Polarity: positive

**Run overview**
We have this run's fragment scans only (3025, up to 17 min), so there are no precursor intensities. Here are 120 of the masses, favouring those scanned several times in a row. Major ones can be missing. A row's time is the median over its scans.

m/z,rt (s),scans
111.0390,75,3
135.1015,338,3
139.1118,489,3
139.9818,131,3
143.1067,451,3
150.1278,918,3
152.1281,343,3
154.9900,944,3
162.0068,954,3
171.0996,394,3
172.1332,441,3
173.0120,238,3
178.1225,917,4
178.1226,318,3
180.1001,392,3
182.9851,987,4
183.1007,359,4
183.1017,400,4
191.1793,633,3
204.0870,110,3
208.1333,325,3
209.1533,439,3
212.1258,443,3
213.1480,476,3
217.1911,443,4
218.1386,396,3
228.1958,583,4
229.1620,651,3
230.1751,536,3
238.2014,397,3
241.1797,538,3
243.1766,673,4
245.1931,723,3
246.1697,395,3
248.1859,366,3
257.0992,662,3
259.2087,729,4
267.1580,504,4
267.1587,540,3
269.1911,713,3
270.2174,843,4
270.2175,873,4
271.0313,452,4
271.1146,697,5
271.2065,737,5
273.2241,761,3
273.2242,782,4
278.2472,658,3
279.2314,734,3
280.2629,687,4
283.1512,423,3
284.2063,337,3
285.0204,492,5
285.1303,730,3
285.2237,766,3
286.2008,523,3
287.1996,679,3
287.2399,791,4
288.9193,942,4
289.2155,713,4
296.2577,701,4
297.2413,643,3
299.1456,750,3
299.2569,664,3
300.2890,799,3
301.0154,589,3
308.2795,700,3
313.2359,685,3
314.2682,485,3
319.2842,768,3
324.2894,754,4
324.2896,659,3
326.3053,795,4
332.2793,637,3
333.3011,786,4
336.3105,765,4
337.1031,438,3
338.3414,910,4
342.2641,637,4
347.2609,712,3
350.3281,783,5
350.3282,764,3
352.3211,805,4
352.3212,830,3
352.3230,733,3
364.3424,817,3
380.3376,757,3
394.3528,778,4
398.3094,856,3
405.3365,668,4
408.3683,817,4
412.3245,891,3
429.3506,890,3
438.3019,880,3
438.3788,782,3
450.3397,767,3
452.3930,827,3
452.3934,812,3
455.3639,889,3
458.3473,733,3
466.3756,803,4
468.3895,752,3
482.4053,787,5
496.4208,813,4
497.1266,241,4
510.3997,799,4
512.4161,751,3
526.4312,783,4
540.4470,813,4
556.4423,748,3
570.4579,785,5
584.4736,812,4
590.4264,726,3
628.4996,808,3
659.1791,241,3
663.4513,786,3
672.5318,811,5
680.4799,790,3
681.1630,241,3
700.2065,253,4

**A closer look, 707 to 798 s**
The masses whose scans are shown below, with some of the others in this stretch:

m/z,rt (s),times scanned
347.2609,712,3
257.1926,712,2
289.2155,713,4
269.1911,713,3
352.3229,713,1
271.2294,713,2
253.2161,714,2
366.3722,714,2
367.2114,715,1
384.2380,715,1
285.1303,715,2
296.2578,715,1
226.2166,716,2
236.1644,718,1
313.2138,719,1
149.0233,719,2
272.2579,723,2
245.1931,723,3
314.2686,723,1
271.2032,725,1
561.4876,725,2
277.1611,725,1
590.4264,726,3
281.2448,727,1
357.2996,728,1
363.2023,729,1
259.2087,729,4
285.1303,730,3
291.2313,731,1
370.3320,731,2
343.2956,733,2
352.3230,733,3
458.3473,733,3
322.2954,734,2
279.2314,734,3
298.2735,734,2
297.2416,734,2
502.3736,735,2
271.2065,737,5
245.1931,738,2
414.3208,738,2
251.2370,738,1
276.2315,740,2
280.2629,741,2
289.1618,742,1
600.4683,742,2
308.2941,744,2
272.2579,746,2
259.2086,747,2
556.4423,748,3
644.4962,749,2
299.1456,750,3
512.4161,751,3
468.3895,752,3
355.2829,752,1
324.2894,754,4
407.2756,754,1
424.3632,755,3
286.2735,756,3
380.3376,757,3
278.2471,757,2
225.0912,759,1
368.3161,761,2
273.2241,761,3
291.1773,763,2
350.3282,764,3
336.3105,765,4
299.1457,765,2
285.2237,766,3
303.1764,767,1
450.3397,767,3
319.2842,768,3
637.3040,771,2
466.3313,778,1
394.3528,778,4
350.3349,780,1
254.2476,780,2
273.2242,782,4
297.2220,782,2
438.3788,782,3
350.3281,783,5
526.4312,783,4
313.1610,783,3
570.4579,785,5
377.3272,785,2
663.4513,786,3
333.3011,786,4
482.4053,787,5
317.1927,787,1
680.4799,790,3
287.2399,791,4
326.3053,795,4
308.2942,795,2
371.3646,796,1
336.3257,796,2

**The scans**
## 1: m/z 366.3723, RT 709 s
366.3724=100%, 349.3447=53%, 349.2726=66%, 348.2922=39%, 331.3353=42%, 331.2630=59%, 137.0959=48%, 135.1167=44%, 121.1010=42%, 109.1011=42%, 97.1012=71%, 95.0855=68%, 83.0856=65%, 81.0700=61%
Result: A weak lead: FA 24:1 amide, C24H47NO, [M+H]+.
Assigned peaks:
- 366.3724: C24H48NO+ precursor
- 349.3447: C24H45O+ loss of NH3
- 331.3353: C24H43+ loss of H2O + NH3
- 137.0959: C9H13O+
- 135.1167: C10H15+
- 121.1010: C9H13+
- 109.1011: C8H13+
- 97.1012: C7H13+
- 95.0855: C7H11+
- 83.0856: C6H11+
- 81.0700: C6H9+

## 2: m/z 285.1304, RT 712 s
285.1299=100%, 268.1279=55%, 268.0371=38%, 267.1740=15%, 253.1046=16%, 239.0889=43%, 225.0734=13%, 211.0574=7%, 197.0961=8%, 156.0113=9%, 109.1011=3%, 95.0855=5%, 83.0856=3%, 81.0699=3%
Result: Tentative composition C18H21OS+.
Assigned peaks:
- 285.1299: C18H21OS+ precursor
- 268.1279: C18H20S+•
- 253.1046: C17H17S+ loss of CH4O
- 239.0889: C16H15S+ loss of C2H6O
- 225.0734: C15H13S+ loss of C3H8O
- 211.0574: C14H11S+ loss of C4H10O
- 197.0961: C14H13O+ loss of C4H8S
- 109.1011: C8H13+
- 95.0855: C7H11+
- 83.0856: C6H11+
- 81.0699: C6H9+

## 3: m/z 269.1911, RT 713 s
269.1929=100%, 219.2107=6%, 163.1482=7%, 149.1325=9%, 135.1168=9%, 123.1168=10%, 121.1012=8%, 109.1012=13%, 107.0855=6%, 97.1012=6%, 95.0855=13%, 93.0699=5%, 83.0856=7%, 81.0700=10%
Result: Ranked ion formulas (unconfirmed): C19H25O+, score 0.72. Under C19H25O+: assigned product ions: 163.1482 C12H19+, 149.1325 C11H17+, 135.1168 C10H15+, 123.1168 C9H15+, 121.1012 C9H13+, 109.1012 C8H13+, 107.0855 C8H11+, 97.1012 C7H13+, 95.0855 C7H11+, 93.0699 C7H9+, 83.0856 C6H11+, 81.0700 C6H9+. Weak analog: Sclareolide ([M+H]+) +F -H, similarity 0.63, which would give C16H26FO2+.

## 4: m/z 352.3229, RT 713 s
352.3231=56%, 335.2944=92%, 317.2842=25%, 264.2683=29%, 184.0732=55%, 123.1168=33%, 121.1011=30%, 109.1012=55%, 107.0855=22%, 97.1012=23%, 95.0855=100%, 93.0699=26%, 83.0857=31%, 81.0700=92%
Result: Ranked ion formulas (unconfirmed): C22H42NO2+, score 0.83. Top candidate: [M+H]+ of C22H41NO2. Under C22H42NO2+: peaks explained: 335.2944 C22H39O2+, 317.2842 C22H37O+, 264.2683 C18H34N+, 123.1168 C9H15+, 121.1011 C9H13+, 109.1012 C8H13+, 107.0855 C8H11+, 97.1012 C7H13+, 95.0855 C7H11+, 93.0699 C7H9+, 83.0857 C6H11+, 81.0700 C6H9+. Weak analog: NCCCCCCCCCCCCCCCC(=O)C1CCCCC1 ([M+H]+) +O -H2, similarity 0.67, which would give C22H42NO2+.

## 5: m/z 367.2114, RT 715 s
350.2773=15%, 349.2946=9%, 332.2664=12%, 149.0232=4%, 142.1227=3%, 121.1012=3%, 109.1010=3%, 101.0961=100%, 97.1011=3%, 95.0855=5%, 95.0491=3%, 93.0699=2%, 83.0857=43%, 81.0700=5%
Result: Likely formula C20H30O6 ([M+H]+, ion C20H31O6+).
Assigned peaks:
- 101.0961: C6H13O+
- 95.0855: C7H11+
- 83.0857: C6H11+
- 81.0700: C6H9+

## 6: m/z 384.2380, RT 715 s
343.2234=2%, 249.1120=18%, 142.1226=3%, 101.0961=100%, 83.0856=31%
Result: Comes out with scan 5, and the two masses fit one molecule, C20H30O6, as [M+H]+ there and [M+NH4]+ here. Likely Bis(2-butoxyethyl) phthalate, CCCCOCCOC(=O)c1ccccc1C(=O)OCCOCCCC (C20H30O6, [M+NH4]+). Likely class: Benzene and substituted derivatives.
Assigned peaks:
- 101.0961: C6H13O+
- 83.0856: C6H11+
Structure candidates for C20H30O6 [M+NH4]+, most likely first:
- 72% Bis(2-butoxyethyl) phthalate, CCCCOCCOC(=O)c1ccccc1C(=O)OCCOCCCC
- 4% bis(2-butoxyethyl) benzene-1,4-dicarboxylate, CCCCOCCOC(=O)c1ccc(C(=O)OCCOCCCC)cc1
- 24% other

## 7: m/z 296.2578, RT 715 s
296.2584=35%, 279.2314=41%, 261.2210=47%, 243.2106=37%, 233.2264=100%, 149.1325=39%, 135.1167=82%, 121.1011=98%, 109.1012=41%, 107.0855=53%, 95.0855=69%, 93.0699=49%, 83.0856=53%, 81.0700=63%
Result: Ion formula C18H34NO2+; adduct and structure open.
Assigned peaks:
- 296.2584: C18H34NO2+ precursor
- 279.2314: C18H31O2+ loss of NH3
- 261.2210: C18H29O+ loss of H2O + NH3
- 243.2106: C18H27+ loss of 2 H2O + NH3
- 233.2264: C17H29+ loss of CH5NO2
- 149.1325: C11H17+
- 135.1167: C10H15+
- 121.1011: C9H13+
- 109.1012: C8H13+
- 107.0855: C8H11+
- 95.0855: C7H11+
- 93.0699: C7H9+
- 83.0856: C6H11+
- 81.0700: C6H9+

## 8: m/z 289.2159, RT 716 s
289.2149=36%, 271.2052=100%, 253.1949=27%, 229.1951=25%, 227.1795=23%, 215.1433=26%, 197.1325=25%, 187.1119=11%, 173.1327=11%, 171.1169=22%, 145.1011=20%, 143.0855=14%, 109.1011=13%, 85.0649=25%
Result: Ion formula C19H29O2+; adduct and structure open.
Assigned peaks:
- 289.2149: C19H29O2+ precursor
- 271.2052: C19H27O+ loss of H2O
- 253.1949: C19H25+ loss of 2 H2O
- 229.1951: C17H25+ loss of C2H4O2
- 227.1795: C17H23+ loss of C2H6O2
- 215.1433: C15H19O+ loss of C4H10O
- 187.1119: C13H15O+
- 173.1327: C13H17+
- 171.1169: C13H15+
- 145.1011: C11H13+
- 143.0855: C11H11+
- 109.1011: C8H13+
- 85.0649: C5H9O+

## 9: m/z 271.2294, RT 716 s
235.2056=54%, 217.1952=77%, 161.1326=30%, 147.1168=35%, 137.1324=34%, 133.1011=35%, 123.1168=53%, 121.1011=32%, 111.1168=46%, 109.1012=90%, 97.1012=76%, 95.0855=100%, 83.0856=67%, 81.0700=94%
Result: Unassigned.

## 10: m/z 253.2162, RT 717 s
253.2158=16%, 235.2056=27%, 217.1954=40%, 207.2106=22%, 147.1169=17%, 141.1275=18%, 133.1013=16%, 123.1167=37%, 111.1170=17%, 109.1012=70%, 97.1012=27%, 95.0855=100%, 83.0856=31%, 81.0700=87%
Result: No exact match. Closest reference: FA 20:2 ([M+H]+ 309.2788), shifted by -56.0626 (-C4H8). 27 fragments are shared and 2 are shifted. Likely C16H28O2, observed as [M+H]+. Probably C4H8 fewer (shorter chain); the site is not known. The link is tentative.
Assigned peaks:
- 253.2158: C16H29O2+ precursor
- 235.2056: C16H27O+ loss of H2O
- 217.1954: C16H25+ loss of 2 H2O
- 133.1013: C10H13+
- 123.1167: C9H15+
- 111.1170: C8H15+
- 109.1012: C8H13+
- 97.1012: C7H13+
- 95.0855: C7H11+
- 83.0856: C6H11+
- 81.0700: C6H9+

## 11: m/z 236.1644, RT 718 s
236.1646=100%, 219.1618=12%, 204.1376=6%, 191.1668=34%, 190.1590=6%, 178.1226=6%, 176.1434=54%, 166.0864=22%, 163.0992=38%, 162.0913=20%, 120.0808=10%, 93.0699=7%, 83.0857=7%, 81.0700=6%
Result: Likely formula C14H21NO2 ([M+H]+, ion C14H22NO2+).
Assigned peaks:
- 236.1646: C14H22NO2+ precursor
- 219.1618: C14H21NO+•
- 204.1376: C13H18NO+ loss of CH4O
- 191.1668: C13H21N+•
- 190.1590: C13H20N+ loss of CH2O2
- 178.1226: C11H16NO+ loss of C3H6O
- 176.1434: C12H18N+ loss of C2H4O2
- 166.0864: C9H12NO2+ loss of C5H10
- 163.0992: C10H13NO+•
- 162.0913: C10H12NO+ loss of C4H10O
- 120.0808: C8H10N+
- 93.0699: C7H9+
- 83.0857: C6H11+
- 81.0700: C6H9+

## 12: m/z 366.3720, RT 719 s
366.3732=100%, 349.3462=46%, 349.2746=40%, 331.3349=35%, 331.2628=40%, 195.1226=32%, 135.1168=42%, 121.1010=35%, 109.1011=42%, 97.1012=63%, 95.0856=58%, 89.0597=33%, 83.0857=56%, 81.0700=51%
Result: A weak lead: FA 24:1 amide, C24H47NO, [M+H]+.
Assigned peaks:
- 366.3732: C24H48NO+ precursor
- 349.3462: C24H45O+ loss of NH3
- 331.3349: C24H43+ loss of H2O + NH3
- 135.1168: C10H15+
- 121.1010: C9H13+
- 109.1011: C8H13+
- 97.1012: C7H13+
- 95.0856: C7H11+
- 83.0857: C6H11+
- 81.0700: C6H9+

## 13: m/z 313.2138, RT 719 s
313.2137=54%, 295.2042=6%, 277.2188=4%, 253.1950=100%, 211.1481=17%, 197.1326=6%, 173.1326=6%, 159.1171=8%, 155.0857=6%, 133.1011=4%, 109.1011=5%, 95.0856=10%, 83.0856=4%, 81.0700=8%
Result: By mass alone: 173.1326 C13H17+, 159.1171 C12H15+, 95.0856 C7H11+, 81.0700 C6H9+. Ranked ion formulas (unconfirmed): C19H30NaO2+, score 0.09.

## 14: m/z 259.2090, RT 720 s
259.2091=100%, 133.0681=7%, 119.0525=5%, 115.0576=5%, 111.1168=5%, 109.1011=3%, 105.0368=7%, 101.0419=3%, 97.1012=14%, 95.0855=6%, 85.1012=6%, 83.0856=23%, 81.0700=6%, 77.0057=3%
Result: Likely formula C15H30OS ([M+H]+, ion C15H31OS+).
Assigned peaks:
- 259.2091: C15H31OS+ precursor
- 133.0681: C6H13OS+
- 119.0525: C5H11OS+
- 115.0576: C6H11S+
- 111.1168: C8H15+
- 109.1011: C8H13+
- 105.0368: C4H9OS+
- 101.0419: C5H9S+
- 97.1012: C7H13+
- 95.0855: C7H11+
- 85.1012: C6H13+
- 83.0856: C6H11+
- 81.0700: C6H9+
- 77.0057: C2H5OS+

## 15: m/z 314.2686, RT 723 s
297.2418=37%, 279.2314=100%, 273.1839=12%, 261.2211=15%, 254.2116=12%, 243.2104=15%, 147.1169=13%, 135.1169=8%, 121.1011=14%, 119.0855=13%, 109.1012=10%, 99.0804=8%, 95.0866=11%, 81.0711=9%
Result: Likely formula C18H32O3 ([M+NH4]+, ion C18H36NO3+).
Assigned peaks:
- 297.2418: C18H33O3+ loss of NH3
- 279.2314: C18H31O2+ loss of H2O + NH3
- 261.2211: C18H29O+ loss of 2 H2O + NH3
- 254.2116: C15H28NO2+ loss of C3H8O
- 243.2104: C18H27+
- 147.1169: C11H15+
- 135.1169: C10H15+
- 121.1011: C9H13+
- 119.0855: C9H11+
- 109.1012: C8H13+
- 99.0804: C6H11O+

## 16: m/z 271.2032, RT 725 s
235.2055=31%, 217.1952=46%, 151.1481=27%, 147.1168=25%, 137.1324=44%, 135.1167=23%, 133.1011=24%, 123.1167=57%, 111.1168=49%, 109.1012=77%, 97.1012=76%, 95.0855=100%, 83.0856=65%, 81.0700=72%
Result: By mass alone: 151.1481 C11H19+, 147.1168 C11H15+, 137.1324 C10H17+, 135.1167 C10H15+, 133.1011 C10H13+, 123.1167 C9H15+, 111.1168 C8H15+, 109.1012 C8H13+, 97.1012 C7H13+, 95.0855 C7H11+, 83.0856 C6H11+, 81.0700 C6H9+. Ranked ion formulas (unconfirmed): C17H28NaO+, score 0.15.

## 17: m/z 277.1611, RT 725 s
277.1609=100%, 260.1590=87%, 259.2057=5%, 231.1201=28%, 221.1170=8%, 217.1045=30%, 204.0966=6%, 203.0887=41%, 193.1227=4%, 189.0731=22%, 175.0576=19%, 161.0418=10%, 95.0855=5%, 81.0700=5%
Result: Mass differences fit C2H6O to 231.1201. By mass alone: 95.0855 C7H11+, 81.0700 C6H9+. Ranked ion formulas (unconfirmed): C17H25OS+, score 0.21.

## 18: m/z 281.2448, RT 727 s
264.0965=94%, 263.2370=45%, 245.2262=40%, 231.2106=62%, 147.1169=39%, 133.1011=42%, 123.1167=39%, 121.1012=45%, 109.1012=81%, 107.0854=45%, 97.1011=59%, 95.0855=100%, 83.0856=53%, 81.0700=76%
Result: By mass alone: 81.0700 C6H9+.

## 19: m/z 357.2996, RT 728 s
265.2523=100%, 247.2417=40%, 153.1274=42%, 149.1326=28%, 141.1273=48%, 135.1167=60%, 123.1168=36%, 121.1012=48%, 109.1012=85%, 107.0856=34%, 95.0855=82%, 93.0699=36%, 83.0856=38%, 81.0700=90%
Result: Level 3: C21H40O4 | [M+H]+ | MG 18:1 or isomer.
Assigned peaks:
- 265.2523: C18H33O+ loss of C3H8O3
- 247.2417: C18H31+
- 153.1274: C10H17O+
- 149.1326: C11H17+
- 135.1167: C10H15+
- 123.1168: C9H15+
- 121.1012: C9H13+
- 109.1012: C8H13+
- 107.0856: C8H11+
- 95.0855: C7H11+
- 93.0699: C7H9+
- 83.0856: C6H11+
- 81.0700: C6H9+

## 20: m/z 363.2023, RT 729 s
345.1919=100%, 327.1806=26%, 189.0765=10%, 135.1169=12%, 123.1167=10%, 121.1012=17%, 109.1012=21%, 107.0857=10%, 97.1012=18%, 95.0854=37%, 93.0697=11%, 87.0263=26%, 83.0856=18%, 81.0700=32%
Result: Mass differences fit H2O to 345.1919, 2 H2O to 327.1806. Ranked ion formulas (unconfirmed): C17H31O8+, score 0.53; C18H27N4O4+, score 0.42. Top candidate: [M+H]+ of C17H30O8. Under C17H31O8+: assigned product ions: 345.1919 C17H29O7+, 327.1806 C17H27O6+, 189.0765 C8H13O5+, 135.1169 C10H15+, 123.1167 C9H15+, 121.1012 C9H13+, 109.1012 C8H13+, 107.0857 C8H11+, 97.1012 C7H13+, 95.0854 C7H11+, 93.0697 C7H9+, 83.0856 C6H11+, 81.0700 C6H9+.

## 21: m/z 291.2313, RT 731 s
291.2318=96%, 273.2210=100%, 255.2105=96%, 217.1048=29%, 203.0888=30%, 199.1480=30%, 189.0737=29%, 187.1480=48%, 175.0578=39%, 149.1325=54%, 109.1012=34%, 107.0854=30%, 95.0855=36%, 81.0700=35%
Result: Likely formula C19H30O2 ([M+H]+, ion C19H31O2+).
Assigned peaks:
- 291.2318: C19H31O2+ precursor
- 273.2210: C19H29O+ loss of H2O
- 255.2105: C19H27+ loss of 2 H2O
- 187.1480: C14H19+
- 149.1325: C11H17+
- 109.1012: C8H13+
- 107.0854: C8H11+
- 95.0855: C7H11+
- 81.0700: C6H9+
Structure candidates for C19H30O2 [M+H]+, most likely first:
- 33% androst-5-en-3beta,17beta-diol, CC12CCC(O)CC1=CCC1C2CCC2(C)C(O)CCC12
- 3% C=CC1(C)CCC2C(=CCC3C(C)(O)CCCC23C)C1O
- 64% other

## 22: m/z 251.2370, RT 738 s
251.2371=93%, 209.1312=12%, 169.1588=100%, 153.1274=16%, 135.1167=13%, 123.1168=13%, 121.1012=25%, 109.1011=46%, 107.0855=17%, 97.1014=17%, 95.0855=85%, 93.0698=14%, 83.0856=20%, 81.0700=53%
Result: Ion formula C17H31O+; adduct and structure open.
Assigned peaks:
- 251.2371: C17H31O+ precursor
- 169.1588: C11H21O+ loss of C6H10
- 153.1274: C10H17O+ loss of C7H14
- 135.1167: C10H15+
- 123.1168: C9H15+
- 121.1012: C9H13+
- 109.1011: C8H13+
- 107.0855: C8H11+
- 97.1014: C7H13+
- 95.0855: C7H11+
- 93.0698: C7H9+
- 83.0856: C6H11+
- 81.0700: C6H9+

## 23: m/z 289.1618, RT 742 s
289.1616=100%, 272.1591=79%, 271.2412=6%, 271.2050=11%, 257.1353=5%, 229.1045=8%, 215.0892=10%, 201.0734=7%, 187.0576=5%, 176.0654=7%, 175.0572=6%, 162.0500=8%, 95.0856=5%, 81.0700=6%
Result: By mass alone: 95.0856 C7H11+, 81.0700 C6H9+. Ranked ion formulas (unconfirmed): C18H25OS+, score 0.24.

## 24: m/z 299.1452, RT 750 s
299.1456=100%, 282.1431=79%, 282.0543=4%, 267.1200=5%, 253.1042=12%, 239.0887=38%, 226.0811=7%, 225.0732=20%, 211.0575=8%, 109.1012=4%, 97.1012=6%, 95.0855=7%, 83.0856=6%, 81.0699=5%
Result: Likely formula C19H22OS ([M+H]+, ion C19H23OS+).
Assigned peaks:
- 299.1456: C19H23OS+ precursor
- 282.1431: C19H22S+•
- 267.1200: C18H19S+ loss of CH4O
- 253.1042: C17H17S+ loss of C2H6O
- 239.0887: C16H15S+ loss of C3H8O
- 225.0732: C15H13S+ loss of C4H10O
- 211.0575: C14H11S+ loss of C5H12O
- 109.1012: C8H13+
- 97.1012: C7H13+
- 95.0855: C7H11+
- 83.0856: C6H11+
- 81.0699: C6H9+

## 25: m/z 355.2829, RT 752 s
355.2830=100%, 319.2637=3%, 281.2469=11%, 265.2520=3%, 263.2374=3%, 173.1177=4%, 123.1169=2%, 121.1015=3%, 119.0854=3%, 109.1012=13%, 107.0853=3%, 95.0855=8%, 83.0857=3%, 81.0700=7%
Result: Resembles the [M+H-H2O]+ spectrum of MG 18:1 (m/z 339.2894); the precursor differs by +O. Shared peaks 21, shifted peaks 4. That gives C21H39O4+. The link is tentative.
Assigned peaks:
- 355.2830: C21H39O4+ precursor
- 281.2469: C18H33O2+ loss of C3H6O2
- 265.2520: C18H33O+ loss of C3H6O3
- 263.2374: C18H31O+ loss of C3H8O3
- 123.1169: C9H15+
- 121.1015: C9H13+
- 109.1012: C8H13+
- 107.0853: C8H11+
- 95.0855: C7H11+
- 83.0857: C6H11+
- 81.0700: C6H9+

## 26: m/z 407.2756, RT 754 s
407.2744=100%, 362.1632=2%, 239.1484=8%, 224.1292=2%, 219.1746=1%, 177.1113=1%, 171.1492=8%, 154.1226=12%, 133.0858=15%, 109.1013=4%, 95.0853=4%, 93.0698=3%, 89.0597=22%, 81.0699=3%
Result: By mass alone: 109.1013 C8H13+, 95.0853 C7H11+, 93.0698 C7H9+, 89.0597 C4H9O2+, 81.0699 C6H9+. Possible markers: 89.0597 (polyethylene glycol unit). Ranked ion formulas (unconfirmed): C19H39N2O7+, score 0.20.

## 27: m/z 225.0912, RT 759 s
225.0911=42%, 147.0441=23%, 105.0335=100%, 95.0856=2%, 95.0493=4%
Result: Likely Dibenzoylmethane, O=C(CC(=O)c1ccccc1)c1ccccc1 (C15H12O2, [M+H]+).
Assigned peaks:
- 225.0911: C15H13O2+ precursor
- 147.0441: C9H7O2+ loss of C6H6
- 105.0335: C7H5O+ benzoyl
Structure candidates for C15H12O2 [M+H]+, most likely first:
- 77% Dibenzoylmethane, O=C(CC(=O)c1ccccc1)c1ccccc1
- 23% other

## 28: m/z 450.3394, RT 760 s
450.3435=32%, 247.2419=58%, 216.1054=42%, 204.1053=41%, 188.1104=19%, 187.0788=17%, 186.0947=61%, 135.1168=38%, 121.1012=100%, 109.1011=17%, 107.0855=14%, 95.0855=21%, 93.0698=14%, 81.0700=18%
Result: Tentative composition C27H48NO2S+.
Assigned peaks:
- 450.3435: C27H48NO2S+ precursor
- 247.2419: C18H31+
- 216.1054: C10H18NO2S+
- 204.1053: C9H18NO2S+
- 188.1104: C9H18NOS+
- 187.0788: C9H15O2S+
- 186.0947: C9H16NOS+
- 135.1168: C10H15+
- 121.1012: C9H13+
- 109.1011: C8H13+
- 107.0855: C8H11+
- 95.0855: C7H11+
- 93.0698: C7H9+
- 81.0700: C6H9+

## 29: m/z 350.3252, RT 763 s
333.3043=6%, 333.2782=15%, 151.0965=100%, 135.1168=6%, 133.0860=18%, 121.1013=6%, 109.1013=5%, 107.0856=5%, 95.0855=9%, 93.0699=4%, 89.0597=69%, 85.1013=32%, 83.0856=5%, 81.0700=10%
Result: [M+NH4]+ of C19H40O4; a weak lead is 2-[2-(2-tridecoxyethoxy)ethoxy]ethanol, CCCCCCCCCCCCCOCCOCCOCCO or something close to it.
Assigned peaks:
- 151.0965: C6H15O4+
- 135.1168: C10H15+
- 121.1013: C9H13+
- 109.1013: C8H13+
- 107.0856: C8H11+
- 95.0855: C7H11+
- 93.0699: C7H9+
- 85.1013: C6H13+
- 83.0856: C6H11+
- 81.0700: C6H9+

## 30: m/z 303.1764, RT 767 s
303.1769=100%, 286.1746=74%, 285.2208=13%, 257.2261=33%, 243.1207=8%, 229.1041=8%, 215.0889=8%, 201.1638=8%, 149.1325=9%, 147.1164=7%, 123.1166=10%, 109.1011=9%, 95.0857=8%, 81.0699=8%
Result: By mass alone: 149.1325 C11H17+, 147.1164 C11H15+, 123.1166 C9H15+, 109.1011 C8H13+, 95.0857 C7H11+, 81.0699 C6H9+.

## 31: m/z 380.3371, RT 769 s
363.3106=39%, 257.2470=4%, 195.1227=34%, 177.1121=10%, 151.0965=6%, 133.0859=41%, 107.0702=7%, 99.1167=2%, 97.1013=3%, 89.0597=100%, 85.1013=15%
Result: Likely 3,6,9,12-Tetraoxatetracosan-1-ol, CCCCCCCCCCCCOCCOCCOCCOCCO or a close isomer (C20H42O5, [M+NH4]+). Likely class: Organooxygen compounds.
Assigned peaks:
- 363.3106: C20H43O5+ loss of NH3
- 195.1227: C8H19O5+
- 151.0965: C6H15O4+
- 107.0702: C4H11O3+
- 85.1013: C6H13+

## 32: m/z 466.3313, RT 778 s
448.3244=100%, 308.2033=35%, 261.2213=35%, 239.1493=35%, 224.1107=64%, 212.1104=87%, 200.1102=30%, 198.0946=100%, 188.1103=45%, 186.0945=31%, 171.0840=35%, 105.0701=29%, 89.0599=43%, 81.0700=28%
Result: By mass alone: 105.0701 C8H9+, 89.0599 C4H9O2+, 81.0700 C6H9+. Possible markers: 89.0599 (polyethylene glycol unit).

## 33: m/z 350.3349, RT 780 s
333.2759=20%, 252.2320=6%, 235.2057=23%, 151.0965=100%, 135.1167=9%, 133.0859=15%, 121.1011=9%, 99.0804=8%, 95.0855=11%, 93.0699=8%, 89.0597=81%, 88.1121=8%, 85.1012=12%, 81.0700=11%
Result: By mass alone: 135.1167 C10H15+, 121.1011 C9H13+, 95.0855 C7H11+, 93.0699 C7H9+, 89.0597 C4H9O2+, 88.1121 C5H14N+, 85.1012 C6H13+, 81.0700 C6H9+. Possible markers: 89.0597 (polyethylene glycol unit).

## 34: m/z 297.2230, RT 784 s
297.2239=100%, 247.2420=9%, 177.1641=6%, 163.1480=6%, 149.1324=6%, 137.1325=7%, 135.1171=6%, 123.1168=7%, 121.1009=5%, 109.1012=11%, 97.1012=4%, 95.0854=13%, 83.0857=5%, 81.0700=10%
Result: By mass alone: 163.1480 C12H19+, 149.1324 C11H17+, 137.1325 C10H17+, 135.1171 C10H15+, 123.1168 C9H15+, 121.1009 C9H13+, 109.1012 C8H13+, 97.1012 C7H13+, 95.0854 C7H11+, 83.0857 C6H11+, 81.0700 C6H9+. Ranked ion formulas (unconfirmed): C18H33OS+, score 0.11. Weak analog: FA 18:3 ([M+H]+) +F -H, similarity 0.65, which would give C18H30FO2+.

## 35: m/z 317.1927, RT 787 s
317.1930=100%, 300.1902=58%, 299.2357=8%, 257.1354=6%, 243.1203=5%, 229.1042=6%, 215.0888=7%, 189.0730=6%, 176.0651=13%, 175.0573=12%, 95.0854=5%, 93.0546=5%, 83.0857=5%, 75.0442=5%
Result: By mass alone: 95.0854 C7H11+, 93.0546 C3H9O3+, 83.0857 C6H11+, 75.0442 C3H7O2+. Ranked ion formulas (unconfirmed): C20H29OS+, score 0.19.

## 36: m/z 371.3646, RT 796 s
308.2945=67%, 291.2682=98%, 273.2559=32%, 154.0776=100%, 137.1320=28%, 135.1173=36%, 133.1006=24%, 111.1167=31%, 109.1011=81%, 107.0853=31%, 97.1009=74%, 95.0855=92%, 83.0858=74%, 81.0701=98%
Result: By mass alone: 137.1320 C10H17+, 135.1173 C10H15+, 133.1006 C10H13+, 111.1167 C8H15+, 109.1011 C8H13+, 107.0853 C8H11+, 97.1009 C7H13+, 95.0855 C7H11+, 83.0858 C6H11+, 81.0701 C6H9+. Ranked ion formulas (unconfirmed): C22H47N2O2+, score 0.12.

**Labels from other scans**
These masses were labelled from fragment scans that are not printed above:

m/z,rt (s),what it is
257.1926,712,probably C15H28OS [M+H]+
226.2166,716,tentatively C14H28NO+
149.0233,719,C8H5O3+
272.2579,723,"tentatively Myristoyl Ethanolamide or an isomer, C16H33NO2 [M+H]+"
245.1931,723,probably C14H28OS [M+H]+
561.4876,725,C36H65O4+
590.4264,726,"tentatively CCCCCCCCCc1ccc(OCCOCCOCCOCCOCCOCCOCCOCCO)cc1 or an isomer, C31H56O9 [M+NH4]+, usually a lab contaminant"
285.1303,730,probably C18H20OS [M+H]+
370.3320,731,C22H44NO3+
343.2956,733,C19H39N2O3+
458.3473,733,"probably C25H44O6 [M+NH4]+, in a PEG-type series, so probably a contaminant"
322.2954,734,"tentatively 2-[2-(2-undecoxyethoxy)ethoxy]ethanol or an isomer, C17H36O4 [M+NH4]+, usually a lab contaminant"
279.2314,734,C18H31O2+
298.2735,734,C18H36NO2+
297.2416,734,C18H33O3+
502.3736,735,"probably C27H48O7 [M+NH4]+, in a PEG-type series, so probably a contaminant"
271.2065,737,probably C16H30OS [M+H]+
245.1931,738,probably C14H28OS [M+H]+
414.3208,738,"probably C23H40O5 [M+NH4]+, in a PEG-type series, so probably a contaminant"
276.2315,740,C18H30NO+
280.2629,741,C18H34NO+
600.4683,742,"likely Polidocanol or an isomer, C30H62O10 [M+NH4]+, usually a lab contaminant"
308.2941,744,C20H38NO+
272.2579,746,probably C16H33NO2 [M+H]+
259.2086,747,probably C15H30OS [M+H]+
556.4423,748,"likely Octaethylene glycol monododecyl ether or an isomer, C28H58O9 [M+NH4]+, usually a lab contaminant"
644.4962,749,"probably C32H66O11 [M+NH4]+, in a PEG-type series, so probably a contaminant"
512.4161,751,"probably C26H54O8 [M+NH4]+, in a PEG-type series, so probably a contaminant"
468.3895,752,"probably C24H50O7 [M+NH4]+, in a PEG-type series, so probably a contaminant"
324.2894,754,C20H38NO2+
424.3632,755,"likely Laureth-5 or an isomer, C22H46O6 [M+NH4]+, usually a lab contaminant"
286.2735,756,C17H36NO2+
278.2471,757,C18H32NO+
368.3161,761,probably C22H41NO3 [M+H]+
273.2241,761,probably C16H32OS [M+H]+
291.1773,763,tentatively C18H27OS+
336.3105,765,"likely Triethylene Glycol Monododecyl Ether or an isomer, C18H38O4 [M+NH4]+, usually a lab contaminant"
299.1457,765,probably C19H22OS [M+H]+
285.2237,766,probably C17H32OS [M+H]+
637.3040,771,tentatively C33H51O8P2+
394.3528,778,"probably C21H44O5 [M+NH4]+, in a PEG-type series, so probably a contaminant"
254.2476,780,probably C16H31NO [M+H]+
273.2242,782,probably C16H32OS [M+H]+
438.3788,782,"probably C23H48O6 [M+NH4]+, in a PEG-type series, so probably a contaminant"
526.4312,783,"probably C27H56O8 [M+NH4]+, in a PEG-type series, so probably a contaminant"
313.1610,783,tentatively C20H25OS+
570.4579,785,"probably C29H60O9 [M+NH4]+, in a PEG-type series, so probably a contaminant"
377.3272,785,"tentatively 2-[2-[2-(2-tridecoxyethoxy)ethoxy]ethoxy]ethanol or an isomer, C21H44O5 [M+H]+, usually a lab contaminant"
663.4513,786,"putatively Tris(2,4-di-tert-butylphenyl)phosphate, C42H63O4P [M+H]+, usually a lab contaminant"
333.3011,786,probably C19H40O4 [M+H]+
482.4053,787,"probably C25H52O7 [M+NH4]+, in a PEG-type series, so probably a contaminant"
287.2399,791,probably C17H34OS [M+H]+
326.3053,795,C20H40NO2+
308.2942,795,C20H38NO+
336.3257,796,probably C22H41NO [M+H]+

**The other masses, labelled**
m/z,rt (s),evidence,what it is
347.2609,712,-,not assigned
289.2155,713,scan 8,C19H29O2+
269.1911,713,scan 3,not assigned
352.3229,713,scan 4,not assigned
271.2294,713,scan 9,not assigned
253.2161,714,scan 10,probably C16H28O2 [M+H]+
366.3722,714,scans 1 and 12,"tentatively FA 24:1 amide, C24H47NO [M+H]+, usually a lab contaminant"
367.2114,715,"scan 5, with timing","probably [M+H]+ of the molecule that gives 384.2380 (likely Bis(2-butoxyethyl) phthalate), usually a lab contaminant"
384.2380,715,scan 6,"likely Bis(2-butoxyethyl) phthalate, C20H30O6 [M+NH4]+, usually a lab contaminant"
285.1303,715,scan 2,tentatively C18H21OS+
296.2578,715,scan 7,C18H34NO2+
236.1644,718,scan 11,probably C14H21NO2 [M+H]+
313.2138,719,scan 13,not assigned
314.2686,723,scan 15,probably C18H32O3 [M+NH4]+
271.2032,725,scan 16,not assigned
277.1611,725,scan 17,not assigned
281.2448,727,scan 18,not assigned
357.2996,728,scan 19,"tentatively MG 18:1 or an isomer, C21H40O4 [M+H]+"
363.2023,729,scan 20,not assigned
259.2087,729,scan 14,probably C15H30OS [M+H]+
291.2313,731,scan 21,probably C19H30O2 [M+H]+
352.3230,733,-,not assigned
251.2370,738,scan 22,C17H31O+
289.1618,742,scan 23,not assigned
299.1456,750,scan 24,probably C19H22OS [M+H]+
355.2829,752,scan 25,C21H39O4+
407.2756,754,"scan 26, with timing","probably [M+2Na-H]+ of the molecule that gives 380.3376 (likely 3,6,9,12-Tetraoxatetracosan-1-ol or an isomer), usually a lab contaminant"
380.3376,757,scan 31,"likely 3,6,9,12-Tetraoxatetracosan-1-ol or an isomer, C20H42O5 [M+NH4]+, usually a lab contaminant"
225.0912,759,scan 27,"likely Dibenzoylmethane, C15H12O2 [M+H]+"
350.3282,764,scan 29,"tentatively 2-[2-(2-tridecoxyethoxy)ethoxy]ethanol or an isomer, C19H40O4 [M+NH4]+, usually a lab contaminant"
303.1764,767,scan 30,not assigned
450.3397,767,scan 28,tentatively C27H48NO2S+
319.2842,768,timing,"probably [M+H]+ of the molecule that gives 336.3105 (likely Triethylene Glycol Monododecyl Ether or an isomer), usually a lab contaminant"
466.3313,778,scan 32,not assigned
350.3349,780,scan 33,not assigned
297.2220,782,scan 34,not assigned
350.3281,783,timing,probably [M+NH4]+ of the molecule that gives 333.3011 (C19H40O4)
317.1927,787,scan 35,not assigned
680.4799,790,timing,"probably [M+NH4]+ of the molecule that gives 663.4513 (putatively Tris(2,4-di-tert-butylphenyl)phosphate), usually a lab contaminant"
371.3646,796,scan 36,not assigned

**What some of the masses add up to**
- At 715 s, 2 masses probably come from one molecule, likely Bis(2-butoxyethyl) phthalate (C20H30O6), usually a lab contaminant: 384.2380 [M+NH4]+ and 367.2114 [M+H]+.
- At 757 s, 2 masses probably come from one molecule, likely 3,6,9,12-Tetraoxatetracosan-1-ol or an isomer (C20H42O5), usually a lab contaminant: 380.3376 [M+NH4]+ and 407.2756 [M+2Na-H]+.
- At 765 s, 2 masses probably come from one molecule, likely Triethylene Glycol Monododecyl Ether or an isomer (C18H38O4), usually a lab contaminant: 336.3105 [M+NH4]+ and 319.2842 [M+H]+.
- At 786 s, 2 masses probably come from one molecule, putatively Tris(2,4-di-tert-butylphenyl)phosphate (C42H63O4P), usually a lab contaminant: 663.4513 [M+H]+ and 680.4799 [M+NH4]+.
- At 786 s, 2 masses probably come from one molecule, C19H40O4: 333.3011 [M+H]+ and 350.3281 [M+NH4]+.